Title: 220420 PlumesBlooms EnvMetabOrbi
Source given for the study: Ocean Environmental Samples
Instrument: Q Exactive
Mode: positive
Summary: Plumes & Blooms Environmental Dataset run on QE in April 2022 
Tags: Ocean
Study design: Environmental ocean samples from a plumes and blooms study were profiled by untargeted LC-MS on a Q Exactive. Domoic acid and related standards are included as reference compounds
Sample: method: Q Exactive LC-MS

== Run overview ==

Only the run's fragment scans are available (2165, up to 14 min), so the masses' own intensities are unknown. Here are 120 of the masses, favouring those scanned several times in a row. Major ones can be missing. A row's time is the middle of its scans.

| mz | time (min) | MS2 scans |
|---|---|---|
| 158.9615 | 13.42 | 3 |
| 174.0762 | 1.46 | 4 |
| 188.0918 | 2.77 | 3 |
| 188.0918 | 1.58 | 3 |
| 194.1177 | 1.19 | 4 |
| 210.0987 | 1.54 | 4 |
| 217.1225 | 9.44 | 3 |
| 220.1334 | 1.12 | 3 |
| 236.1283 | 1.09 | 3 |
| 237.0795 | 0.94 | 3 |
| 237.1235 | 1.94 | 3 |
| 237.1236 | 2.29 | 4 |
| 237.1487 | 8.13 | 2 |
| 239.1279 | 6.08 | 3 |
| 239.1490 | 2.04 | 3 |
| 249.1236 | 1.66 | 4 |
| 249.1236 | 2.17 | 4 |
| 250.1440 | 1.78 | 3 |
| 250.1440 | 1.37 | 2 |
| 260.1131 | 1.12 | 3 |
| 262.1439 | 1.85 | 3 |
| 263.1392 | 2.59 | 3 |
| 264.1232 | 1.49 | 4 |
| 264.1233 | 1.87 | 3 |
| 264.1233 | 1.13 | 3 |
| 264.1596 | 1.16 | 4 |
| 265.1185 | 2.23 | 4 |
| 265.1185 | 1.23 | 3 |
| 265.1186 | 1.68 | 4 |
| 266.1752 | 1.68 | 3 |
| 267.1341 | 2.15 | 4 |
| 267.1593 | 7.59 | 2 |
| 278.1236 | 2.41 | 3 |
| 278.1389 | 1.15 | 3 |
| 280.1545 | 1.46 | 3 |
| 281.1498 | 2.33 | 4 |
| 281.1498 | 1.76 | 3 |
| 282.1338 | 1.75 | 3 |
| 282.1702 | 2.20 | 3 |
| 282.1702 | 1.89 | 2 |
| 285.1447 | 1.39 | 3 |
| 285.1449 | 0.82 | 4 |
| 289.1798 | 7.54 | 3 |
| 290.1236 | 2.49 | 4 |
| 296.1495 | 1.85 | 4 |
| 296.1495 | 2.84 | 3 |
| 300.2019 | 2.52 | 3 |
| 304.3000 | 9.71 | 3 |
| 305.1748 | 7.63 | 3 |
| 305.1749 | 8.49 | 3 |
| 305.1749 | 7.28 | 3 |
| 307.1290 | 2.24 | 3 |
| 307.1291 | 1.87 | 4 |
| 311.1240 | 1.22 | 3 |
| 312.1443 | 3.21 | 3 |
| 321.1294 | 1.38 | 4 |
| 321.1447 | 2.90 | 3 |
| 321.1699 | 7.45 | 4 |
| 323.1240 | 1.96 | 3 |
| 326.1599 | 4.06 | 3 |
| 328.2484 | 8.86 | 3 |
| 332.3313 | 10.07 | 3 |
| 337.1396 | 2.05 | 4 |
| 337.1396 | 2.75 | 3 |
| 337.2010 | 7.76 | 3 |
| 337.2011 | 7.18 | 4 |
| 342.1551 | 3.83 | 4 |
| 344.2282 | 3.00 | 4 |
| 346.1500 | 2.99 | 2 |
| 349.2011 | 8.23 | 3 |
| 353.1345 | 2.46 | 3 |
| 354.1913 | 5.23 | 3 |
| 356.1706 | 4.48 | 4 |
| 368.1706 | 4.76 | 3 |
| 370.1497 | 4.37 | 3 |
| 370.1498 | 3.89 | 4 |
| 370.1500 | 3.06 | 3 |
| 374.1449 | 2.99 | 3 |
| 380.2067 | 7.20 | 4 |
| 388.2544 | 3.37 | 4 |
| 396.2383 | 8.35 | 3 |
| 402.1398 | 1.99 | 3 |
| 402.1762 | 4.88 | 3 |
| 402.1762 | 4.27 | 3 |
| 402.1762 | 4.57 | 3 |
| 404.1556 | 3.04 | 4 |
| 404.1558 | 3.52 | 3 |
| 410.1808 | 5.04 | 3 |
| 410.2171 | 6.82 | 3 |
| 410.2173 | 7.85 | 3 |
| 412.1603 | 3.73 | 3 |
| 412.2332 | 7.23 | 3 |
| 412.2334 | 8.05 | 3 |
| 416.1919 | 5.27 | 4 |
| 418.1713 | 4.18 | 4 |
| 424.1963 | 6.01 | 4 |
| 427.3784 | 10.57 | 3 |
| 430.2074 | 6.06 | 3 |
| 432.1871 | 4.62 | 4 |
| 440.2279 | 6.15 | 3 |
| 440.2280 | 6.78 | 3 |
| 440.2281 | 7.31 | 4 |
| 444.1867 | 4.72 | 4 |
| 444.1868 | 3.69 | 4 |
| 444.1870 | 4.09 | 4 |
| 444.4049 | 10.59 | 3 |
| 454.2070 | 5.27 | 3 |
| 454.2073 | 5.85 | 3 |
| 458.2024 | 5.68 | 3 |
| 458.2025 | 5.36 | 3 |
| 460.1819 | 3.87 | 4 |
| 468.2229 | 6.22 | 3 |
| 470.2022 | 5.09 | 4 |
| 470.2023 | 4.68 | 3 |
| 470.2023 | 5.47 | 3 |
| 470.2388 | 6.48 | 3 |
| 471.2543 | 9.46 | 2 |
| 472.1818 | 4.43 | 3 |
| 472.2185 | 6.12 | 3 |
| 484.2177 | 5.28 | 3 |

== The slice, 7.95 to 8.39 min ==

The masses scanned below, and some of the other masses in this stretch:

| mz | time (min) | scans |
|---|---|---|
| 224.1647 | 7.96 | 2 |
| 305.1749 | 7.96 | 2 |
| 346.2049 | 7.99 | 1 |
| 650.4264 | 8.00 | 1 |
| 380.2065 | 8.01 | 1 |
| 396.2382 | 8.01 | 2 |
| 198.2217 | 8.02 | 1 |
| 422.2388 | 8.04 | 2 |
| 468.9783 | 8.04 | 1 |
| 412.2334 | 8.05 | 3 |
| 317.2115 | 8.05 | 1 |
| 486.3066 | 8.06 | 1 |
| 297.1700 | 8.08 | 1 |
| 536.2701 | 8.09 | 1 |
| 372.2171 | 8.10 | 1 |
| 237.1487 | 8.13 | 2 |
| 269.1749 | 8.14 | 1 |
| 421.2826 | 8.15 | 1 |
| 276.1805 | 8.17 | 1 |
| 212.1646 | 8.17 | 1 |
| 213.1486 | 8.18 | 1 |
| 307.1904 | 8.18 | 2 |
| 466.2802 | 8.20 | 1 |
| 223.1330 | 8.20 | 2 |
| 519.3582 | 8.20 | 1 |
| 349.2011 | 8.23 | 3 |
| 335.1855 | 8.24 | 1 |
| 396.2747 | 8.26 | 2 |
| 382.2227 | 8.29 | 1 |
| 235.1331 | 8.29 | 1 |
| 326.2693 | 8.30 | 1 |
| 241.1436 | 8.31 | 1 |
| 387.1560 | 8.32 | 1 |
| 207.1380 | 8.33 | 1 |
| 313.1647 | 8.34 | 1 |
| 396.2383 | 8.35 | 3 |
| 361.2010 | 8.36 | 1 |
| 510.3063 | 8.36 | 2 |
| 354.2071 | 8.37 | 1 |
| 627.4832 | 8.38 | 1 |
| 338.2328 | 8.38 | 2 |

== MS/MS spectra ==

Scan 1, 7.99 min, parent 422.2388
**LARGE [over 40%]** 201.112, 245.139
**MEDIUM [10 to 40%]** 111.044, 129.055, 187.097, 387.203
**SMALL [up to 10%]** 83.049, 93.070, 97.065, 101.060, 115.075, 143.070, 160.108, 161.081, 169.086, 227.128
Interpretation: Ion C19H36NO9+, likely [M+NH4]+ of C19H32O9; structure open. (p = 0.98).
Peak assignments:
245.139 = C12H21O5+
201.112 = C10H17O4+
187.097 = C9H15O4+
169.086 = C9H13O3+
143.070 = C7H11O3+
129.055 = C6H9O3+
115.075 = C6H11O2+
111.044 = C6H7O2+
101.060 = C5H9O2+
83.049 = C5H7O+

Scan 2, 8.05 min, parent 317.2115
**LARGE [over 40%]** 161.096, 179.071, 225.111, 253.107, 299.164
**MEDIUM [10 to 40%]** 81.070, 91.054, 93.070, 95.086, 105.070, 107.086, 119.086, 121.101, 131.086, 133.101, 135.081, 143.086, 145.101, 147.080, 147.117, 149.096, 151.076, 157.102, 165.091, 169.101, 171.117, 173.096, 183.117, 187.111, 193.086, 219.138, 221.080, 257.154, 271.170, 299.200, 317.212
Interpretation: Ion C20H29O3+, likely [M+H]+ of C20H28O3; structure open. (p = 0.75).
Peak assignments:
317.212 = C20H29O3+ precursor
299.200 = C20H27O2+
271.170 = C18H23O2+
257.154 = C17H21O2+
219.138 = C14H19O2+
193.086 = C11H13O3+
187.111 = C13H15O+
183.117 = C14H15+
179.071 = C10H11O3+
173.096 = C12H13O+
171.117 = C13H15+
169.101 = C13H13+
165.091 = C10H13O2+
161.096 = C11H13O+
157.102 = C12H13+
151.076 = C9H11O2+
149.096 = C10H13O+
147.117 = C11H15+
147.080 = C10H11O+
145.101 = C11H13+
143.086 = C11H11+
135.081 = C9H11O+
133.101 = C10H13+
131.086 = C10H11+
121.101 = C9H13+
119.086 = C9H11+
107.086 = C8H11+
105.070 = C8H9+
95.086 = C7H11+
93.070 = C7H9+
91.054 = C7H7+
81.070 = C6H9+

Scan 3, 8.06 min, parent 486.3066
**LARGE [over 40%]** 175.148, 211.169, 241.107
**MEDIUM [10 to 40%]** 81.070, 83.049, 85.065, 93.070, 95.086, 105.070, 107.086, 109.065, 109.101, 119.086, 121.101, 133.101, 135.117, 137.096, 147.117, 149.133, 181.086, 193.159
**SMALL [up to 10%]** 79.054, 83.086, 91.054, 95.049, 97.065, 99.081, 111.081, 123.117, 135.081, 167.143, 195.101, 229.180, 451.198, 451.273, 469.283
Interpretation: Ion C25H44NO8+, likely [M+NH4]+ of C25H40O8; structure open. (p = 0.98).
Peak assignments:
241.107 = C12H17O5+
229.180 = C13H25O3+
211.169 = C13H23O2+
195.101 = C11H15O3+
193.159 = C13H21O+
181.086 = C10H13O3+
175.148 = C13H19+
167.143 = C11H19O+
149.133 = C11H17+
147.117 = C11H15+
137.096 = C9H13O+
135.117 = C10H15+
135.081 = C9H11O+
133.101 = C10H13+
123.117 = C9H15+
121.101 = C9H13+
119.086 = C9H11+
111.081 = C7H11O+
109.101 = C8H13+
109.065 = C7H9O+
107.086 = C8H11+
105.070 = C8H9+
99.081 = C6H11O+
97.065 = C6H9O+
95.086 = C7H11+
95.049 = C6H7O+
93.070 = C7H9+
91.054 = C7H7+
85.065 = C5H9O+
83.086 = C6H11+
83.049 = C5H7O+
81.070 = C6H9+
79.054 = C6H7+

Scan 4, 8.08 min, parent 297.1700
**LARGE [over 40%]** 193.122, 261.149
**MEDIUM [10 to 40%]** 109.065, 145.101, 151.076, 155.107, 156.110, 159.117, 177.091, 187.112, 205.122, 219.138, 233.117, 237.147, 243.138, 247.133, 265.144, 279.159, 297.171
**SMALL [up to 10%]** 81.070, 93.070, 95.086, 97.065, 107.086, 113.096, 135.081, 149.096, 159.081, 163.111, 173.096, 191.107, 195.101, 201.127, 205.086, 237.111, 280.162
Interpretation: Ion C16H25O5+, likely [M+H]+ of C16H24O5; structure open. (p = 0.85).
Peak assignments:
297.171 = C16H25O5+ precursor
279.159 = C16H23O4+
265.144 = C15H21O4+
261.149 = C16H21O3+
247.133 = C15H19O3+
243.138 = C16H19O2+
233.117 = C14H17O3+
219.138 = C14H19O2+
205.122 = C13H17O2+
201.127 = C14H17O+
195.101 = C11H15O3+
193.122 = C12H17O2+
191.107 = C12H15O2+
187.112 = C13H15O+
177.091 = C11H13O2+
163.111 = C11H15O+
159.117 = C12H15+
159.081 = C11H11O+
155.107 = C9H15O2+
151.076 = C9H11O2+
149.096 = C10H13O+
145.101 = C11H13+
135.081 = C9H11O+
113.096 = C7H13O+
109.065 = C7H9O+
107.086 = C8H11+
97.065 = C6H9O+
95.086 = C7H11+
93.070 = C7H9+
81.070 = C6H9+

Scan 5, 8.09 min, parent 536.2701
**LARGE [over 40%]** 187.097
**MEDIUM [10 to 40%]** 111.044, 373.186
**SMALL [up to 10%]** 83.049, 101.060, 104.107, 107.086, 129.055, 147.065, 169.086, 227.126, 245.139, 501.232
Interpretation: Ion C24H42NO12+, likely [M+NH4]+ of C24H38O12; structure open. (p = 0.96). Likely class: Carboxylic acids and derivatives.
Peak assignments:
501.232 = C24H37O11+
373.186 = C18H29O8+
187.097 = C9H15O4+
169.086 = C9H13O3+
129.055 = C6H9O3+
111.044 = C6H7O2+
101.060 = C5H9O2+
83.049 = C5H7O+

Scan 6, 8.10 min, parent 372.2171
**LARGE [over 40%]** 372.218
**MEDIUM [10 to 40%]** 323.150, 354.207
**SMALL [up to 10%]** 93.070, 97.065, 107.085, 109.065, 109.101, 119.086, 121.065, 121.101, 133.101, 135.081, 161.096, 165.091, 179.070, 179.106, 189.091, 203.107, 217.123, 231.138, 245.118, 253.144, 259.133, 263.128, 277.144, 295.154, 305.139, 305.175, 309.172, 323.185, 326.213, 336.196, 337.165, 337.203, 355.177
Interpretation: The ion is C22H30NO4+. (p = 0.97).
Peak assignments:
372.218 = C22H30NO4+ precursor
354.207 = C22H28NO3+
336.196 = C22H26NO2+
326.213 = C21H28NO2+
305.175 = C18H25O4+
277.144 = C16H21O4+
263.128 = C15H19O4+
259.133 = C16H19O3+
253.144 = C14H21O4+
245.118 = C15H17O3+
231.138 = C15H19O2+
217.123 = C14H17O2+
203.107 = C13H15O2+
189.091 = C12H13O2+
179.106 = C11H15O2+
179.070 = C10H11O3+
165.091 = C10H13O2+
161.096 = C11H13O+
135.081 = C9H11O+
133.101 = C10H13+
121.101 = C9H13+
121.065 = C8H9O+
119.086 = C9H11+
109.101 = C8H13+
109.065 = C7H9O+
107.085 = C8H11+
97.065 = C6H9O+
93.070 = C7H9+

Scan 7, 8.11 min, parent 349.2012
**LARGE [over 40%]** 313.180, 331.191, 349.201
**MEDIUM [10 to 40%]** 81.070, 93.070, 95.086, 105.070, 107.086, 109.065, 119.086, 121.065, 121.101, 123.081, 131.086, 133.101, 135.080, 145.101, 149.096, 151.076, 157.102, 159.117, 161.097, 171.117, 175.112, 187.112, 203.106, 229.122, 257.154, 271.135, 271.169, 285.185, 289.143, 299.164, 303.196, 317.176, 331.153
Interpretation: The ion is C20H29O5+. (p = 1.00).
Peak assignments:
349.201 = C20H29O5+ precursor
331.191 = C20H27O4+
317.176 = C19H25O4+
313.180 = C20H25O3+
303.196 = C19H27O3+
299.164 = C19H23O3+
289.143 = C17H21O4+
285.185 = C19H25O2+
271.169 = C18H23O2+
257.154 = C17H21O2+
229.122 = C15H17O2+
203.106 = C13H15O2+
187.112 = C13H15O+
175.112 = C12H15O+
171.117 = C13H15+
161.097 = C11H13O+
159.117 = C12H15+
157.102 = C12H13+
151.076 = C9H11O2+
149.096 = C10H13O+
145.101 = C11H13+
135.080 = C9H11O+
133.101 = C10H13+
131.086 = C10H11+
123.081 = C8H11O+
121.101 = C9H13+
121.065 = C8H9O+
119.086 = C9H11+
109.065 = C7H9O+
107.086 = C8H11+
105.070 = C8H9+
95.086 = C7H11+
93.070 = C7H9+
81.070 = C6H9+

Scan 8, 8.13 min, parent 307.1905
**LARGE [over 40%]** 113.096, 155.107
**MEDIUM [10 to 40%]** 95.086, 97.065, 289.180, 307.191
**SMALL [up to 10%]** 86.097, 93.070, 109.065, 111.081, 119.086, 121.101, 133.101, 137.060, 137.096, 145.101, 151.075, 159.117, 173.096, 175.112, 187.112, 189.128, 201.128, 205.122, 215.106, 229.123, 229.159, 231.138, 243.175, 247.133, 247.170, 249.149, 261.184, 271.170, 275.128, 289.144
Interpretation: Ion C18H27O4+, likely [M+H]+ of C18H26O4; structure open. (p = 0.74).
Possible structures for C18H26O4 [M+H]+ (probability):
0.27 CC(=O)C=CC=C(C)C(=O)CC12OC1(C)CC(O)CC2(C)C
0.03 CC(=O)C=CC=C(C)C(=O)CC12OC1(C)CCCC2(C)CO (in silico)
0.70 other
Peak assignments:
307.191 = C18H27O4+ precursor
289.180 = C18H25O3+
271.170 = C18H23O2+
247.133 = C15H19O3+
231.138 = C15H19O2+
229.159 = C16H21O+
229.123 = C15H17O2+
189.128 = C13H17O+
155.107 = C9H15O2+
137.096 = C9H13O+
113.096 = C7H13O+
111.081 = C7H11O+
109.065 = C7H9O+
97.065 = C6H9O+
95.086 = C7H11+

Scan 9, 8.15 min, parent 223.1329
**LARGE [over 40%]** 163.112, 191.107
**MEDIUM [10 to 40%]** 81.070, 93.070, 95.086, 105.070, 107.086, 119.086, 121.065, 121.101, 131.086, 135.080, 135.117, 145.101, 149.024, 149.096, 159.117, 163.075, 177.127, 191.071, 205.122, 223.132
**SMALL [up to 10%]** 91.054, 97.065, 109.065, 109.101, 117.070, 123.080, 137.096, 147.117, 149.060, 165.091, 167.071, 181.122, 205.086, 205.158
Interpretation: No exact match. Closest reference: Methyl jasmonate, CCC=CCC1C(=O)CCC1CC(=O)OC ([M+H]+ 225.1485), shifted by -2.0157 (-H2). (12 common, 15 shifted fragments) Formula C13H18O3, [M+H]+. The formula is firmer than the structure.
Peak assignments:
223.132 = C13H19O3+ precursor
205.122 = C13H17O2+
191.107 = C12H15O2+
167.071 = C9H11O3+
165.091 = C10H13O2+
163.112 = C11H15O+
163.075 = C10H11O2+
159.117 = C12H15+
149.096 = C10H13O+
149.060 = C9H9O2+
147.117 = C11H15+
145.101 = C11H13+
131.086 = C10H11+
123.080 = C8H11O+
121.101 = C9H13+
121.065 = C8H9O+
119.086 = C9H11+
117.070 = C9H9+
109.101 = C8H13+
109.065 = C7H9O+
107.086 = C8H11+
105.070 = C8H9+
97.065 = C6H9O+
95.086 = C7H11+
93.070 = C7H9+
91.054 = C7H7+
81.070 = C6H9+

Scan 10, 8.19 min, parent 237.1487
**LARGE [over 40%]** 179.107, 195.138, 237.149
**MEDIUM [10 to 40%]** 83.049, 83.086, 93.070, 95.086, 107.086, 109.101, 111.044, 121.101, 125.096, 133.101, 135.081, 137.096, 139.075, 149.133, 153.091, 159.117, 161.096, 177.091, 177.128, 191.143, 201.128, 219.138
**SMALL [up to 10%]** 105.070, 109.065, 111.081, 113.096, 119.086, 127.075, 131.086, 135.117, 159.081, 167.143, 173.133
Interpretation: Ion C14H21O3+, likely [M+H]+ of C14H20O3; structure open. (p = 0.78).
Peak assignments:
237.149 = C14H21O3+ precursor
219.138 = C14H19O2+
201.128 = C14H17O+
195.138 = C12H19O2+
191.143 = C13H19O+
179.107 = C11H15O2+
177.128 = C12H17O+
177.091 = C11H13O2+
173.133 = C13H17+
167.143 = C11H19O+
161.096 = C11H13O+
159.117 = C12H15+
159.081 = C11H11O+
153.091 = C9H13O2+
149.133 = C11H17+
139.075 = C8H11O2+
137.096 = C9H13O+
135.117 = C10H15+
135.081 = C9H11O+
133.101 = C10H13+
131.086 = C10H11+
127.075 = C7H11O2+
125.096 = C8H13O+
121.101 = C9H13+
119.086 = C9H11+
113.096 = C7H13O+
111.081 = C7H11O+
111.044 = C6H7O2+
109.101 = C8H13+
109.065 = C7H9O+
107.086 = C8H11+
105.070 = C8H9+
95.086 = C7H11+
93.070 = C7H9+
83.086 = C6H11+
83.049 = C5H7O+

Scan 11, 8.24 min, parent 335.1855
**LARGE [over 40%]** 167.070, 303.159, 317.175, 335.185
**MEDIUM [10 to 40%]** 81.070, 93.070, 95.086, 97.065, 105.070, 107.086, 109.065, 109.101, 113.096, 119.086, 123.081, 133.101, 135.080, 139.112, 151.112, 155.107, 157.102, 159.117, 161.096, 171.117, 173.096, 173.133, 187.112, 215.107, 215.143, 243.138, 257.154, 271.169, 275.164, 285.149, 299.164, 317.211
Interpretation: The ion is C19H27O5+. (p = 1.00).
Peak assignments:
335.185 = C19H27O5+ precursor
317.175 = C19H25O4+
303.159 = C18H23O4+
299.164 = C19H23O3+
285.149 = C18H21O3+
275.164 = C17H23O3+
271.169 = C18H23O2+
257.154 = C17H21O2+
243.138 = C16H19O2+
215.143 = C15H19O+
215.107 = C14H15O2+
187.112 = C13H15O+
173.133 = C13H17+
173.096 = C12H13O+
171.117 = C13H15+
167.070 = C9H11O3+
161.096 = C11H13O+
159.117 = C12H15+
157.102 = C12H13+
155.107 = C9H15O2+
151.112 = C10H15O+
139.112 = C9H15O+
135.080 = C9H11O+
133.101 = C10H13+
123.081 = C8H11O+
119.086 = C9H11+
113.096 = C7H13O+
109.101 = C8H13+
109.065 = C7H9O+
107.086 = C8H11+
105.070 = C8H9+
97.065 = C6H9O+
95.086 = C7H11+
93.070 = C7H9+
81.070 = C6H9+

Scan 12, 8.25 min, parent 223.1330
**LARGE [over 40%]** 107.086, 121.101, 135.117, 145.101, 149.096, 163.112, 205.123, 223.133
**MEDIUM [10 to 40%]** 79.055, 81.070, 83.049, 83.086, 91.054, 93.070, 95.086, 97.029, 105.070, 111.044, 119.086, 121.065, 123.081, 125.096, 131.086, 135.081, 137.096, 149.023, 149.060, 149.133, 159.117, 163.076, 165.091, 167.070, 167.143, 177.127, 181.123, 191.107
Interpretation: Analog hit: Eremofortin B | CC(C)=C1CC2(C)C(=CC1=O)C1OC1C(O)C2C | [M+H]+ | delta -26.0157 | -C2H2. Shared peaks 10, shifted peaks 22. Likely C13H18O3, observed as [M+H]+. Treat the relationship as a lead only.
Peak assignments:
223.133 = C13H19O3+ precursor
205.123 = C13H17O2+
191.107 = C12H15O2+
177.127 = C12H17O+
167.070 = C9H11O3+
165.091 = C10H13O2+
163.112 = C11H15O+
163.076 = C10H11O2+
159.117 = C12H15+
149.133 = C11H17+
149.096 = C10H13O+
145.101 = C11H13+
137.096 = C9H13O+
135.117 = C10H15+
135.081 = C9H11O+
131.086 = C10H11+
125.096 = C8H13O+
123.081 = C8H11O+
121.101 = C9H13+
121.065 = C8H9O+
119.086 = C9H11+
111.044 = C6H7O2+
107.086 = C8H11+
105.070 = C8H9+
95.086 = C7H11+
93.070 = C7H9+
83.049 = C5H7O+
81.070 = C6H9+
79.055 = C6H7+

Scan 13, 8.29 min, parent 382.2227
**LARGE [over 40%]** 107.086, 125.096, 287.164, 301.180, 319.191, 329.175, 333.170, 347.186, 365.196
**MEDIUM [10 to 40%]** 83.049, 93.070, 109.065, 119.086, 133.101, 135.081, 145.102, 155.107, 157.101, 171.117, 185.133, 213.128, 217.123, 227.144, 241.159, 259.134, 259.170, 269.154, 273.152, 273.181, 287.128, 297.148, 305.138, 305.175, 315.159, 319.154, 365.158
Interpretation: Ion C20H32NO6+, likely [M+NH4]+ of C20H28O6; structure open. (p = 0.97).
Peak assignments:
365.196 = C20H29O6+
347.186 = C20H27O5+
333.170 = C19H25O5+
329.175 = C20H25O4+
319.191 = C19H27O4+
319.154 = C18H23O5+
315.159 = C19H23O4+
305.175 = C18H25O4+
305.138 = C17H21O5+
301.180 = C19H25O3+
297.148 = C19H21O3+
287.164 = C18H23O3+
287.128 = C17H19O4+
269.154 = C18H21O2+
259.170 = C17H23O2+
241.159 = C17H21O+
217.123 = C14H17O2+
185.133 = C14H17+
171.117 = C13H15+
157.101 = C12H13+
155.107 = C9H15O2+
145.102 = C11H13+
135.081 = C9H11O+
133.101 = C10H13+
125.096 = C8H13O+
119.086 = C9H11+
109.065 = C7H9O+
107.086 = C8H11+
93.070 = C7H9+
83.049 = C5H7O+

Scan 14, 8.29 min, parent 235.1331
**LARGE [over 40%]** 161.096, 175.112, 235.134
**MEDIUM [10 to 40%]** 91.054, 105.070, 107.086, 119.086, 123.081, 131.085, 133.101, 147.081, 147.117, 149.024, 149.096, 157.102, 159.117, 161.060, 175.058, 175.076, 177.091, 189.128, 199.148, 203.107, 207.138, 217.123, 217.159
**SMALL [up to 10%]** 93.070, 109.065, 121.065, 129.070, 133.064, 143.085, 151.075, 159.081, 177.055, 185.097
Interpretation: The ion is C14H19O3+. (p = 1.00).
Peak assignments:
235.134 = C14H19O3+ precursor
217.123 = C14H17O2+
207.138 = C13H19O2+
203.107 = C13H15O2+
189.128 = C13H17O+
185.097 = C13H13O+
177.091 = C11H13O2+
177.055 = C10H9O3+
175.112 = C12H15O+
175.076 = C11H11O2+
161.096 = C11H13O+
161.060 = C10H9O2+
159.117 = C12H15+
159.081 = C11H11O+
157.102 = C12H13+
151.075 = C9H11O2+
149.096 = C10H13O+
149.024 = C8H5O3+
147.117 = C11H15+
147.081 = C10H11O+
143.085 = C11H11+
133.101 = C10H13+
133.064 = C9H9O+
131.085 = C10H11+
129.070 = C10H9+
123.081 = C8H11O+
121.065 = C8H9O+
119.086 = C9H11+
109.065 = C7H9O+
107.086 = C8H11+
105.070 = C8H9+
93.070 = C7H9+
91.054 = C7H7+

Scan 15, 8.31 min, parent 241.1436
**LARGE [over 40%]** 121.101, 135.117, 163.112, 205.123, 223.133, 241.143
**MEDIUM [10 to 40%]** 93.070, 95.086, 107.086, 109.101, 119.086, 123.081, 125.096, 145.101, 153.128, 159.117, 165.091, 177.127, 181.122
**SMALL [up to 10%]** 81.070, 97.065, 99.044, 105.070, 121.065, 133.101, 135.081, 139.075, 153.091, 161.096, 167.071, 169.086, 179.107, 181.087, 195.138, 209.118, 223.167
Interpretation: Ion C13H21O4+, likely [M+H]+ of C13H20O4; structure open. (p = 0.96).
Peak assignments:
241.143 = C13H21O4+ precursor
223.133 = C13H19O3+
209.118 = C12H17O3+
205.123 = C13H17O2+
195.138 = C12H19O2+
181.122 = C11H17O2+
181.087 = C10H13O3+
179.107 = C11H15O2+
177.127 = C12H17O+
169.086 = C9H13O3+
167.071 = C9H11O3+
165.091 = C10H13O2+
163.112 = C11H15O+
161.096 = C11H13O+
159.117 = C12H15+
153.128 = C10H17O+
153.091 = C9H13O2+
145.101 = C11H13+
139.075 = C8H11O2+
135.117 = C10H15+
135.081 = C9H11O+
133.101 = C10H13+
125.096 = C8H13O+
123.081 = C8H11O+
121.101 = C9H13+
121.065 = C8H9O+
119.086 = C9H11+
109.101 = C8H13+
107.086 = C8H11+
105.070 = C8H9+
99.044 = C5H7O2+
97.065 = C6H9O+
95.086 = C7H11+
93.070 = C7H9+
81.070 = C6H9+

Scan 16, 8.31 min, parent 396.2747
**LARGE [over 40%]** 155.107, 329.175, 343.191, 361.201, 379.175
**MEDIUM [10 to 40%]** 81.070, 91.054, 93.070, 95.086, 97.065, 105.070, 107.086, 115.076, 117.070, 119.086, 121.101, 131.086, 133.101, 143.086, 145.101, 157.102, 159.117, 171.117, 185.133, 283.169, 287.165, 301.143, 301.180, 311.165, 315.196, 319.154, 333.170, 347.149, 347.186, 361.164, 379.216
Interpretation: Ion C22H38NO5+, likely [M+NH4]+ of C22H34O5; structure open. (p = 0.93).
Peak assignments:
315.196 = C20H27O3+
301.180 = C19H25O3+
283.169 = C19H23O2+
185.133 = C14H17+
171.117 = C13H15+
159.117 = C12H15+
157.102 = C12H13+
155.107 = C9H15O2+
145.101 = C11H13+
143.086 = C11H11+
133.101 = C10H13+
131.086 = C10H11+
121.101 = C9H13+
119.086 = C9H11+
117.070 = C9H9+
115.076 = C6H11O2+
107.086 = C8H11+
105.070 = C8H9+
97.065 = C6H9O+
95.086 = C7H11+
93.070 = C7H9+
91.054 = C7H7+
81.070 = C6H9+

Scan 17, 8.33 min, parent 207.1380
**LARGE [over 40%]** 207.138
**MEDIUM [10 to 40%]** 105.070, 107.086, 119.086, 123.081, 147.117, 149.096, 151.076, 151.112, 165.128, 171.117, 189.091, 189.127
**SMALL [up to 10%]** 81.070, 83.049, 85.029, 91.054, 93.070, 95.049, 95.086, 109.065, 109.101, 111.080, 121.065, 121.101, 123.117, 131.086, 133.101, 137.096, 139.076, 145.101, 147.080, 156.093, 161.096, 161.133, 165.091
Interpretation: The ion is C13H19O2+. (p = 1.00).
Peak assignments:
207.138 = C13H19O2+ precursor
189.127 = C13H17O+
171.117 = C13H15+
165.128 = C11H17O+
165.091 = C10H13O2+
161.133 = C12H17+
161.096 = C11H13O+
151.112 = C10H15O+
151.076 = C9H11O2+
149.096 = C10H13O+
147.117 = C11H15+
147.080 = C10H11O+
145.101 = C11H13+
139.076 = C8H11O2+
137.096 = C9H13O+
133.101 = C10H13+
131.086 = C10H11+
123.117 = C9H15+
123.081 = C8H11O+
121.101 = C9H13+
121.065 = C8H9O+
119.086 = C9H11+
111.080 = C7H11O+
109.101 = C8H13+
109.065 = C7H9O+
107.086 = C8H11+
105.070 = C8H9+
95.086 = C7H11+
95.049 = C6H7O+
93.070 = C7H9+
91.054 = C7H7+
85.029 = C4H5O2+
83.049 = C5H7O+
81.070 = C6H9+

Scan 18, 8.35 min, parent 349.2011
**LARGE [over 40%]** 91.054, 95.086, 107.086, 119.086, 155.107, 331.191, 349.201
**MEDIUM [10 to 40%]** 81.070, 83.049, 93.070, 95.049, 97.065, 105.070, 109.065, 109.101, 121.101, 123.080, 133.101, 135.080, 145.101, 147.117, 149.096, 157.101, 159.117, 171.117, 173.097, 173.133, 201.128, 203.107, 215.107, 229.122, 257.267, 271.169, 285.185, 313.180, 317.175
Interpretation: The ion is C20H29O5+. (p = 1.00).
Peak assignments:
349.201 = C20H29O5+ precursor
331.191 = C20H27O4+
317.175 = C19H25O4+
313.180 = C20H25O3+
285.185 = C19H25O2+
271.169 = C18H23O2+
229.122 = C15H17O2+
215.107 = C14H15O2+
203.107 = C13H15O2+
201.128 = C14H17O+
173.133 = C13H17+
173.097 = C12H13O+
171.117 = C13H15+
159.117 = C12H15+
157.101 = C12H13+
155.107 = C9H15O2+
149.096 = C10H13O+
147.117 = C11H15+
145.101 = C11H13+
135.080 = C9H11O+
133.101 = C10H13+
123.080 = C8H11O+
121.101 = C9H13+
119.086 = C9H11+
109.101 = C8H13+
109.065 = C7H9O+
107.086 = C8H11+
105.070 = C8H9+
97.065 = C6H9O+
95.086 = C7H11+
95.049 = C6H7O+
93.070 = C7H9+
91.054 = C7H7+
83.049 = C5H7O+
81.070 = C6H9+

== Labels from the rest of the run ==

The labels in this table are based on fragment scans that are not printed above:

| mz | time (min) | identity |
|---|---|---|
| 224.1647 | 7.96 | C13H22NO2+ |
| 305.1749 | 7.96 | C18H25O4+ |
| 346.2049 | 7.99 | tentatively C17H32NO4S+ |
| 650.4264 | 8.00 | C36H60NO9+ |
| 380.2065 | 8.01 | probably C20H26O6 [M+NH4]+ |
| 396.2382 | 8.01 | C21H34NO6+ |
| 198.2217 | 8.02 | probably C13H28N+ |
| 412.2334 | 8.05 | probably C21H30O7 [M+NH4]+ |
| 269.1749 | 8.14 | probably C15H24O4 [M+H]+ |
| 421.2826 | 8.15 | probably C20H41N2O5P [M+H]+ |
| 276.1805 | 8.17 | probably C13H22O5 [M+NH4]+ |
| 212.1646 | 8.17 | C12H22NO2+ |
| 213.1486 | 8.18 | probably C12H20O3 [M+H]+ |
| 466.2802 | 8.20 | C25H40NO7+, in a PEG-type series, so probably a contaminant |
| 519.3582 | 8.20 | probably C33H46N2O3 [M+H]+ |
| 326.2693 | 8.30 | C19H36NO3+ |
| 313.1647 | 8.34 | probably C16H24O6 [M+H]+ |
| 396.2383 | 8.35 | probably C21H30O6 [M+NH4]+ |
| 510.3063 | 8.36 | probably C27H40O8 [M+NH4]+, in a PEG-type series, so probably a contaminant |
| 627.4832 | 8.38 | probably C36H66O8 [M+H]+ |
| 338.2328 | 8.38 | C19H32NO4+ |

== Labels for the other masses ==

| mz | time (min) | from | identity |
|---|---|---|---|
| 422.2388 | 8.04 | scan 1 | probably C19H32O9 [M+NH4]+ |
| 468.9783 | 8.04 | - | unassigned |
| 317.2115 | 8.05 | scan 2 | probably C20H28O3 [M+H]+ |
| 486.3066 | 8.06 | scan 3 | probably C25H40O8 [M+NH4]+ |
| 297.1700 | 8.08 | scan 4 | probably C16H24O5 [M+H]+ |
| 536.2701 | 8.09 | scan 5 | probably C24H38O12 [M+NH4]+ |
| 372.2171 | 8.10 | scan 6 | C22H30NO4+ |
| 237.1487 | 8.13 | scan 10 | probably C14H20O3 [M+H]+ |
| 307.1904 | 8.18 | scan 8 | probably C18H26O4 [M+H]+ |
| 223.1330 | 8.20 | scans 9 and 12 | probably C13H18O3 [M+H]+ |
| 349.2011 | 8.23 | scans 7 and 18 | C20H29O5+ |
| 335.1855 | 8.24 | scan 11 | C19H27O5+ |
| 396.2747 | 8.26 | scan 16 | probably C22H34O5 [M+NH4]+ |
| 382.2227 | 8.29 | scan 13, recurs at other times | probably C20H28O6 [M+NH4]+ (perhaps background, or a peak's tail) |
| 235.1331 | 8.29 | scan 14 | C14H19O3+ |
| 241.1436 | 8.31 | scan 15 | probably C13H20O4 [M+H]+ |
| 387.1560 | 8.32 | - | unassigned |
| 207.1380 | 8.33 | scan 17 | C13H19O2+ |
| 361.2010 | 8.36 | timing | probably [M+H-H2O]+ of the molecule that gives 396.2383 (C21H30O6) |
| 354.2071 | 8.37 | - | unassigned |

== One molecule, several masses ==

- At 8.35 min, 2 masses probably come from one molecule, C21H30O6: 396.2383 [M+NH4]+ and 361.2010 [M+H-H2O]+.